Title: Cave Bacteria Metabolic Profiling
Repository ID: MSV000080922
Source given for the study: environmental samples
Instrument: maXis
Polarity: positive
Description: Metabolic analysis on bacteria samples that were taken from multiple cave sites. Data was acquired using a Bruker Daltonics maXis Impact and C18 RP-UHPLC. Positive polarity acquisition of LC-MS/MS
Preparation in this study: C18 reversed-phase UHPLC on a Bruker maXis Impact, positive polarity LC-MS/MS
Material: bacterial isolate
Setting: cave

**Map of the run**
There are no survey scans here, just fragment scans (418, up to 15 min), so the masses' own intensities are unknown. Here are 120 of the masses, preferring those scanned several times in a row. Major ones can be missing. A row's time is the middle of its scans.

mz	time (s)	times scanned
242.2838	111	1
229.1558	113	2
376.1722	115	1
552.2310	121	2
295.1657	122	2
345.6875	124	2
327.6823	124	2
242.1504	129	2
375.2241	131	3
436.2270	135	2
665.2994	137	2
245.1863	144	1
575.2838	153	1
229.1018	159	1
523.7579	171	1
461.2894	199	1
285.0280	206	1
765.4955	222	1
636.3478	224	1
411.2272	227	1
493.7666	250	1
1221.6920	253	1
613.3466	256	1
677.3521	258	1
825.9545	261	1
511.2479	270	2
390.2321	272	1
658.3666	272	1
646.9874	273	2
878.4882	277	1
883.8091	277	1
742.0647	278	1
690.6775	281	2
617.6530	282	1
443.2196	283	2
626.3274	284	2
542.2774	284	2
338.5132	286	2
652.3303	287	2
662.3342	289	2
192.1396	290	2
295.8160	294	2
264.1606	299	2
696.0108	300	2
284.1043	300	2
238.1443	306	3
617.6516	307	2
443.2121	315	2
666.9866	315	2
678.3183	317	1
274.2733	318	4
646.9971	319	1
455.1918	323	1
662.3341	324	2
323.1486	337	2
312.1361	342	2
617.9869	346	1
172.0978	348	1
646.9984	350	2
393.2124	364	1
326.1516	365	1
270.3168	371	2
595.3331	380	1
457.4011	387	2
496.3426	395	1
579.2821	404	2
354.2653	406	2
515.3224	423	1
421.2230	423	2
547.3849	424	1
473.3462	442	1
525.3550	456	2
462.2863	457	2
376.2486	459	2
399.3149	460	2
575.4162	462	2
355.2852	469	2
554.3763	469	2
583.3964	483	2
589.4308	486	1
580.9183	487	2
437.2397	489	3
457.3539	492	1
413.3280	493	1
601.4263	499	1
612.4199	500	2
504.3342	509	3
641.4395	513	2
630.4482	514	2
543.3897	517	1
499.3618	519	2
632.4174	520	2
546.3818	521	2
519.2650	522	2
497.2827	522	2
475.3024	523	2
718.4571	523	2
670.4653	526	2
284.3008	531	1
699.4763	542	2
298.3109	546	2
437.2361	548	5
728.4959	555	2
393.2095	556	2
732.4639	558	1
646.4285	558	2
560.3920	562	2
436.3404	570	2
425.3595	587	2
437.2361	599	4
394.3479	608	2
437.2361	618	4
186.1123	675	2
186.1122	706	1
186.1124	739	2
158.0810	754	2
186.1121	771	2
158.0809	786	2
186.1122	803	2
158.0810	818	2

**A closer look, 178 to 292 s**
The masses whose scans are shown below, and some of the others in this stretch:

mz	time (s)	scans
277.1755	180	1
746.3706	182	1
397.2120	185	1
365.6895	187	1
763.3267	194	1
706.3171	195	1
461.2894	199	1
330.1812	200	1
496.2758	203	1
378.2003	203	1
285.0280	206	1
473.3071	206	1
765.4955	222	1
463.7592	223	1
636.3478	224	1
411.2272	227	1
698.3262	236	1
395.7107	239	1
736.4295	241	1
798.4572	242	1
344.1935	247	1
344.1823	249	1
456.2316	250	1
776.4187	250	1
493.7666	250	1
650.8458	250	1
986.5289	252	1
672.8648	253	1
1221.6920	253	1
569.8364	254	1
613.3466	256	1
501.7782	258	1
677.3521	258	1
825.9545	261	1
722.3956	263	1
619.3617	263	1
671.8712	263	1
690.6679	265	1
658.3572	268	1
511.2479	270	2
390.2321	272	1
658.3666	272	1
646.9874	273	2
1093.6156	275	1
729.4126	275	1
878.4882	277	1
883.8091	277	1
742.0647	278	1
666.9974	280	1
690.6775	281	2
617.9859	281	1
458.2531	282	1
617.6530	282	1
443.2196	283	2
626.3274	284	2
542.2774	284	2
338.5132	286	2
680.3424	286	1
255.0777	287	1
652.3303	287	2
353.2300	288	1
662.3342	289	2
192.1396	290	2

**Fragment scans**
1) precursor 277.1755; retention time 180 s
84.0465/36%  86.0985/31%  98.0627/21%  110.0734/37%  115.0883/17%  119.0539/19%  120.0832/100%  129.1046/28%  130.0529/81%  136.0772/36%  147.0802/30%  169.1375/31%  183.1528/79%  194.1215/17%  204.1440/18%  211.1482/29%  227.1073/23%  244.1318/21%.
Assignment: Low-mass fragments fit 115.0883 C5H11N2O+.

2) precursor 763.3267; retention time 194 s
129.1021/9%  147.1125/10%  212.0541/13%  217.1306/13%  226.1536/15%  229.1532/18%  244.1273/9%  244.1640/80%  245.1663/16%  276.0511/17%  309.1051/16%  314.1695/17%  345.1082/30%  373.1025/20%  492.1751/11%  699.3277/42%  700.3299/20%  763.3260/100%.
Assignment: Best ion formula, uncertain: C35H51N6O11S+.
Annotated peaks:
763.3260 C35H51N6O11S+ precursor
244.1640 C11H22N3O3+
229.1532 C11H21N2O3+
217.1306 C8H17N4O3+
147.1125 C6H15N2O2+
129.1021 C6H13N2O+

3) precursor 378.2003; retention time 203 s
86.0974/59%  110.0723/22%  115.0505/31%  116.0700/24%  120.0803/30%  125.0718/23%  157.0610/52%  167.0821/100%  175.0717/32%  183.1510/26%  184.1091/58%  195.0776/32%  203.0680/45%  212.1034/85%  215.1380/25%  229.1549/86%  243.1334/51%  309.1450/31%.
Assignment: Reads as magnesium adduct ion (MgC18H30N2O5+).

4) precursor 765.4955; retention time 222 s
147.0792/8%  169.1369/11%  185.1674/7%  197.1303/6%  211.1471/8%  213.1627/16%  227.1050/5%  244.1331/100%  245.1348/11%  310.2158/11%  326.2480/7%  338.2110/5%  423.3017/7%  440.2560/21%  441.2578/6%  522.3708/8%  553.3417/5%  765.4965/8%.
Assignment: Best ion formula, uncertain: C37H65N8O9+. A better scan would help confirm this.
Annotated peaks:
765.4965 C37H65N8O9+ precursor
213.1627 C16H21+
211.1471 C16H19+

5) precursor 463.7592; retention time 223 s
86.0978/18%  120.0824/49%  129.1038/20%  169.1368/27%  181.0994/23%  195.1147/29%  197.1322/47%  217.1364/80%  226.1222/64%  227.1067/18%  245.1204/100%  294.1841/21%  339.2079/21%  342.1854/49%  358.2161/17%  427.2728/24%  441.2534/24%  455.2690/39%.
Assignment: Low-mass fragments fit 86.0978 C5H12N+. Commonly read as 86.0978 (leucine or isoleucine immonium), though other structures fit.

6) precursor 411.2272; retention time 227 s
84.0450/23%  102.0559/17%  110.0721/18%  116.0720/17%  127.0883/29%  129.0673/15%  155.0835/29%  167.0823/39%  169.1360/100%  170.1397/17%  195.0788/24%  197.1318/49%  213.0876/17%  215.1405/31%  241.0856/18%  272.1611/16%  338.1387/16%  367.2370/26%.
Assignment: Losses from the precursor: CO2 to 367.2370. Low-mass fragments fit 127.0883 C6H11N2O+, 116.0720 C5H10NO2+, 102.0559 C4H8NO2+, 84.0450 C4H6NO+. Commonly read as 84.0450 (glutamate or glutamine fragment), though other structures fit.

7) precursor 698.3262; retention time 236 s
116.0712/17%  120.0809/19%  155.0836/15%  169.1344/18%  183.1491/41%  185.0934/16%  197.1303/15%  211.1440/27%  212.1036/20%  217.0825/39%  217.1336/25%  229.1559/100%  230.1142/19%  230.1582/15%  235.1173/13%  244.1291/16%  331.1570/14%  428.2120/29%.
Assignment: Low-mass fragments fit 116.0712 C5H10NO2+.

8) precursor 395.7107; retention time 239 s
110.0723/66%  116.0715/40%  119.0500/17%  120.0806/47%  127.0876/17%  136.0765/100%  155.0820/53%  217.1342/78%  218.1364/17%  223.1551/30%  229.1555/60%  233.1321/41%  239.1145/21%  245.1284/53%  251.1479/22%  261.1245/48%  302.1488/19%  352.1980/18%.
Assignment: Low-mass fragments fit 116.0715 C5H10NO2+.

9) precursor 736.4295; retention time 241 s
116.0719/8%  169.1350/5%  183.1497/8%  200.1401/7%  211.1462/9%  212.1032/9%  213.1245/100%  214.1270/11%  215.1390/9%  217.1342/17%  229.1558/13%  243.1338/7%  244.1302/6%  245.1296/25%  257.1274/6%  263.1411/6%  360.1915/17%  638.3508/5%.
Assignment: Low-mass fragments fit 116.0719 C5H10NO2+.

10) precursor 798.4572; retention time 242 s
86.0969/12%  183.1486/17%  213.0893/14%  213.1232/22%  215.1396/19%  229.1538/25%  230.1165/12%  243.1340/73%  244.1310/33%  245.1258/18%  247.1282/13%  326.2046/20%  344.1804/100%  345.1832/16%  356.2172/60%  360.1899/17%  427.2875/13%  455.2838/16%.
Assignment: Likely formula C37H63N7O12 ([M+H]+, ion C37H64N7O12+).
Annotated peaks:
229.1538 C11H21N2O3+
215.1396 C10H19N2O3+
213.1232 C10H17N2O3+
183.1486 C10H19N2O+
86.0969 C5H12N+

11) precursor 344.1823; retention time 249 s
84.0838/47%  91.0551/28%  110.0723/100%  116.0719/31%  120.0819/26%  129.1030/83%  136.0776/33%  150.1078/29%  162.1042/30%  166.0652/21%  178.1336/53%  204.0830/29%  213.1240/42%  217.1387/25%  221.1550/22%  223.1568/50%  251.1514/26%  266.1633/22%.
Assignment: Low-mass fragments fit 116.0719 C5H10NO2+. Ranked ion formulas (unconfirmed): C15H26N3O6+, score 0.08.

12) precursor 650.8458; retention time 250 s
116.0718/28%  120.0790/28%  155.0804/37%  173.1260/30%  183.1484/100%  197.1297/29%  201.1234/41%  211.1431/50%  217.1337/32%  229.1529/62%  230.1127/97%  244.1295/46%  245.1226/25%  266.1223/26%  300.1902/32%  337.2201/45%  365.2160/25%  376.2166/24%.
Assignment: Low-mass fragments fit 116.0718 C5H10NO2+.

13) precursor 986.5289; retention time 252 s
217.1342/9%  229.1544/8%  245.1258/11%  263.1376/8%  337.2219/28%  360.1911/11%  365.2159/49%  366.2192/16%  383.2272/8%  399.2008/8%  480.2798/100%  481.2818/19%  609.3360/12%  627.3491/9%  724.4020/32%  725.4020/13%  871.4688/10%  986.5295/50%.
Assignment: [M+H]+ of C51H71N9O11; a weak lead is CCC(C)C(NC(=O)C1CCCN1C(=O)CNC(=O)C1CCCN1C(=O)C(Cc1ccccc1)NC(=O)C1CCCN1C(=O)C(Cc1ccc(O)cc1)NC(=O)C(N)C(C)C)C(=O)N1CCCC1C(=O)O or something close to it. Likely class: Carboxylic acids and derivatives.
Annotated peaks:
986.5295 C51H72N9O11+ precursor
217.1342 C13H17N2O+

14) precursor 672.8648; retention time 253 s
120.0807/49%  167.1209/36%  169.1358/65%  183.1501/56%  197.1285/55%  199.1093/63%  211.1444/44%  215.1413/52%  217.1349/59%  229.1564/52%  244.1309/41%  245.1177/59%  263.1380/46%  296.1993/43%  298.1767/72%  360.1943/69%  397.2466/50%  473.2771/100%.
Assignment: Not annotated.

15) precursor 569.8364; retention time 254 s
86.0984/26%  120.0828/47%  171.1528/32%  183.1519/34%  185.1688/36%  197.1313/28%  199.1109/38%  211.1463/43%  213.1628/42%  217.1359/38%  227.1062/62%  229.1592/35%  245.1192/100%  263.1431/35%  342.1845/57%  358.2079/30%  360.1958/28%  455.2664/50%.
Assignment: Low-mass fragments fit 86.0984 C5H12N+. Commonly read as 86.0984 (leucine or isoleucine immonium), though other structures fit.

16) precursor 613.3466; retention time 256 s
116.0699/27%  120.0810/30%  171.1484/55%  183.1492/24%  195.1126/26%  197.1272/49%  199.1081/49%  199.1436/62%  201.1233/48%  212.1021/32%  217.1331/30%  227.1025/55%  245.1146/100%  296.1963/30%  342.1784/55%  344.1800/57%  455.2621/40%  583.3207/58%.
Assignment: Low-mass fragments fit 116.0699 C5H10NO2+.

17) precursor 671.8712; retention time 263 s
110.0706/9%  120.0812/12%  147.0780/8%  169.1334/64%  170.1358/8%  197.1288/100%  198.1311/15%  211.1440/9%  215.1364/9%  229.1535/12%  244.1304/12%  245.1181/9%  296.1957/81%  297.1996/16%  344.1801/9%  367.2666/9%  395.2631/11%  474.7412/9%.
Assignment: No annotation.

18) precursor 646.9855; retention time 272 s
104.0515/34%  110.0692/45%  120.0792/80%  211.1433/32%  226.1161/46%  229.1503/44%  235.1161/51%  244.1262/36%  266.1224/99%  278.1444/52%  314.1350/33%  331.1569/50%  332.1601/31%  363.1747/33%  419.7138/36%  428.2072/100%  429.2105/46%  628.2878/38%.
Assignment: No confident match or formula.

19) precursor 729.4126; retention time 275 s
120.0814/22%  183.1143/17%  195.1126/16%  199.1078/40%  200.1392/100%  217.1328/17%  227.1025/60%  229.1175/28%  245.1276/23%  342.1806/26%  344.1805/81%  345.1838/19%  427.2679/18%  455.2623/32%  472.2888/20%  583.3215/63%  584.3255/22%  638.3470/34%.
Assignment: Losses from the precursor: C3H9NO2 to 638.3470.

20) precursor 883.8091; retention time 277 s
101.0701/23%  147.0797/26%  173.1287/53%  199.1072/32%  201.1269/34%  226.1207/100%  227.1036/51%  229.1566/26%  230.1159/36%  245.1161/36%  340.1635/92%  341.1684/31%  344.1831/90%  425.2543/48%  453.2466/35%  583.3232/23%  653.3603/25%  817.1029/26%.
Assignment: Low-mass fragments fit 101.0701 C4H9N2O+.

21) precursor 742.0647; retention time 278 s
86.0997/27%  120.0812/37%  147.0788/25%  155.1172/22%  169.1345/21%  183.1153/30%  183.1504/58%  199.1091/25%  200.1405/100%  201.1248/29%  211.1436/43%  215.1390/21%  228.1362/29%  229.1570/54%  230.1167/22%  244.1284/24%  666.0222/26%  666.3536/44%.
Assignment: Unknown.

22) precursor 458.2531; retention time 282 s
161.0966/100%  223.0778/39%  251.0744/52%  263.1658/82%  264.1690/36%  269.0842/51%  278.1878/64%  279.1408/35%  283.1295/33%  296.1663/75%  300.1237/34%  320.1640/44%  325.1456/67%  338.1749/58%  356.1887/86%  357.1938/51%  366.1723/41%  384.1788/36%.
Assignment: Likely formula C26H35NO6 ([M+H]+, ion C26H36NO6+).
Annotated peaks:
384.1788 C22H26NO5+ (C4H10O lost)
356.1887 C21H26NO4+
338.1749 C21H24NO3+
325.1456 C20H21O4+
300.1237 C17H18NO4+
296.1663 C19H22NO2+
279.1408 C19H19O2+
269.0842 C16H13O4+
263.1658 C16H23O3+
223.0778 C15H11O2+
161.0966 C11H13O+

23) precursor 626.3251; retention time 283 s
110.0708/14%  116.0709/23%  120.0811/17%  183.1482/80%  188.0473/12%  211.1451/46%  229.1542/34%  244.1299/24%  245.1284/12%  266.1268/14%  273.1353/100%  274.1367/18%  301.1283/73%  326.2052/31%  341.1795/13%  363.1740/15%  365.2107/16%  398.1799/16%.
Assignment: Likely formula C31H43N7O7 ([M+H]+, ion C31H44N7O7+). A better scan would help confirm this.
Annotated peaks:
245.1284 C14H17N2O2+
229.1542 C11H21N2O3+
211.1451 C11H19N2O2+
183.1482 C10H19N2O+
120.0811 C8H10N+
116.0709 C5H10NO2+
110.0708 C5H8N3+

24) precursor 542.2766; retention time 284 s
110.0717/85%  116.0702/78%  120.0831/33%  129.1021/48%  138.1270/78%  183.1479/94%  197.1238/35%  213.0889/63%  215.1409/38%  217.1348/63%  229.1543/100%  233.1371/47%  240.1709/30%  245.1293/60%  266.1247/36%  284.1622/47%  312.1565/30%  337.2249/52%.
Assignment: Low-mass fragments fit 116.0702 C5H10NO2+.

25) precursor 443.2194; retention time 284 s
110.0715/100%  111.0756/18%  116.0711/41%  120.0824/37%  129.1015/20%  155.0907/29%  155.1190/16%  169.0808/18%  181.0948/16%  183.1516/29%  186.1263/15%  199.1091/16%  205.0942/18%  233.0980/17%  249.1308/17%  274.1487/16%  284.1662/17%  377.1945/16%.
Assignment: Low-mass fragments fit 116.0711 C5H10NO2+.

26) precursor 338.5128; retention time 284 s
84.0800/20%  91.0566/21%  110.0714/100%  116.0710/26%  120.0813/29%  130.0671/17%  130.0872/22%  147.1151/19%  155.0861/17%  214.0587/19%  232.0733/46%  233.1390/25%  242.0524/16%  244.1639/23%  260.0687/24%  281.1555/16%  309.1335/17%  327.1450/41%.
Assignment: Low-mass fragments fit 116.0710 C5H10NO2+, 84.0800 C5H10N+. Commonly read as 84.0800 (lysine or pipecolate immonium), though other structures fit.

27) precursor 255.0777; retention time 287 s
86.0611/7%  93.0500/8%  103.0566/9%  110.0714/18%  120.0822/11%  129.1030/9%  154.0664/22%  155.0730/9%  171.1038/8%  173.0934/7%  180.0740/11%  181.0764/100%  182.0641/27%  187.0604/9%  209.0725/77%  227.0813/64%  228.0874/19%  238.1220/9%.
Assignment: Best ion formula, uncertain: C14H11N2O3+.
Annotated peaks:
227.0813 C13H11N2O2+ (CO lost)
209.0725 C13H9N2O+ (CH2O2 lost)
181.0764 C12H9N2+ (C2H2O3 lost)
154.0664 C11H8N+

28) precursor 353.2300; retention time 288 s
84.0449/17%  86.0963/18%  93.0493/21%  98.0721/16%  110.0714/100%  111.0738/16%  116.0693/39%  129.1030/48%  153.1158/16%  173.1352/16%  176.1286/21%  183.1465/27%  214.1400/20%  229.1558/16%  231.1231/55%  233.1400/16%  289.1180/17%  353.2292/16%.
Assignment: Low-mass fragments fit 116.0693 C5H10NO2+, 86.0963 C5H12N+, 84.0449 C4H6NO+. Commonly read as 86.0963 (leucine or isoleucine immonium), 84.0449 (glutamate or glutamine fragment), though other structures fit.

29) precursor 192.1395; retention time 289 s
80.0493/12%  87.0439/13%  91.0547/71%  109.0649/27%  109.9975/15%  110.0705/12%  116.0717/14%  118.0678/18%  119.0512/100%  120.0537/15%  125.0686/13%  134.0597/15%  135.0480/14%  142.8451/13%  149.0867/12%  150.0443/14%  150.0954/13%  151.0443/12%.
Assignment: Likely formula C12H17NO ([M+H]+, ion C12H18NO+). Much of the strong signal is not assigned to this ion.

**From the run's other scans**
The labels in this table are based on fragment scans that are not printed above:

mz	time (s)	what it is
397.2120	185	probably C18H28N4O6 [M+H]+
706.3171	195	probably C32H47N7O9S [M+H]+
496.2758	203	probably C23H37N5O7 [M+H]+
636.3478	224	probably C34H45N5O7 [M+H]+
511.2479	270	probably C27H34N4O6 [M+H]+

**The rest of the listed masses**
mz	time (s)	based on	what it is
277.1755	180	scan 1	unknown
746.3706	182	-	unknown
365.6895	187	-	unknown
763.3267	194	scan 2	tentatively C35H51N6O11S+
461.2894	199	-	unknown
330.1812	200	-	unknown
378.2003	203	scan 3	probably a magnesium adduct ion
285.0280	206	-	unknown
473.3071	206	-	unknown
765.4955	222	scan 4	tentatively C37H65N8O9+
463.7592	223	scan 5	unknown
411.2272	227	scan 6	unknown
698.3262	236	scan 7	unknown
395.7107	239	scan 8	unknown
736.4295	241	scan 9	unknown
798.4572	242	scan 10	probably C37H63N7O12 [M+H]+
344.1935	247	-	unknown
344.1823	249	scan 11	unknown
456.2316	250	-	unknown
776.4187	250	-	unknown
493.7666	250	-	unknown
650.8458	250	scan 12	unknown
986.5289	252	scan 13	tentatively CCC(C)C(NC(=O)C1CCCN1C(=O)CNC(=O)C1CCCN1C(=O)C(Cc1ccccc1)NC(=O)C1CCCN1C(=O)C(Cc1ccc(O)cc1)NC(=O)C(N)C(C)C)C(=O)N1CCCC1C(=O)O or an isomer, C51H71N9O11 [M+H]+
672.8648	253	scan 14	unknown
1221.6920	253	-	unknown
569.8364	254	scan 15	unknown
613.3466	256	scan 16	unknown
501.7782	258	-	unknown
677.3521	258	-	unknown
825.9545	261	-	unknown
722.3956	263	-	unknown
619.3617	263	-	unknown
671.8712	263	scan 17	unknown
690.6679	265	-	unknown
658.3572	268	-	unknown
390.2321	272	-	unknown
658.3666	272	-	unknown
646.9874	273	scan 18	unknown
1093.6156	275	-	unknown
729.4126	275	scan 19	unknown
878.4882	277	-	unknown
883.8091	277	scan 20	unknown
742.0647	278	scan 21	unknown
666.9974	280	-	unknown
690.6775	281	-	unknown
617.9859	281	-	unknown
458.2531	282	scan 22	probably C26H35NO6 [M+H]+
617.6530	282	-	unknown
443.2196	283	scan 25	unknown
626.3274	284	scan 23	probably C31H43N7O7 [M+H]+
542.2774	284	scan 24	unknown
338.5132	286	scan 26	unknown
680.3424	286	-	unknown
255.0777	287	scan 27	tentatively C14H11N2O3+
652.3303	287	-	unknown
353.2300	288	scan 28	unknown
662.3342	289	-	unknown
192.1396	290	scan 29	probably C12H17NO [M+H]+ (the spectrum may be mixed)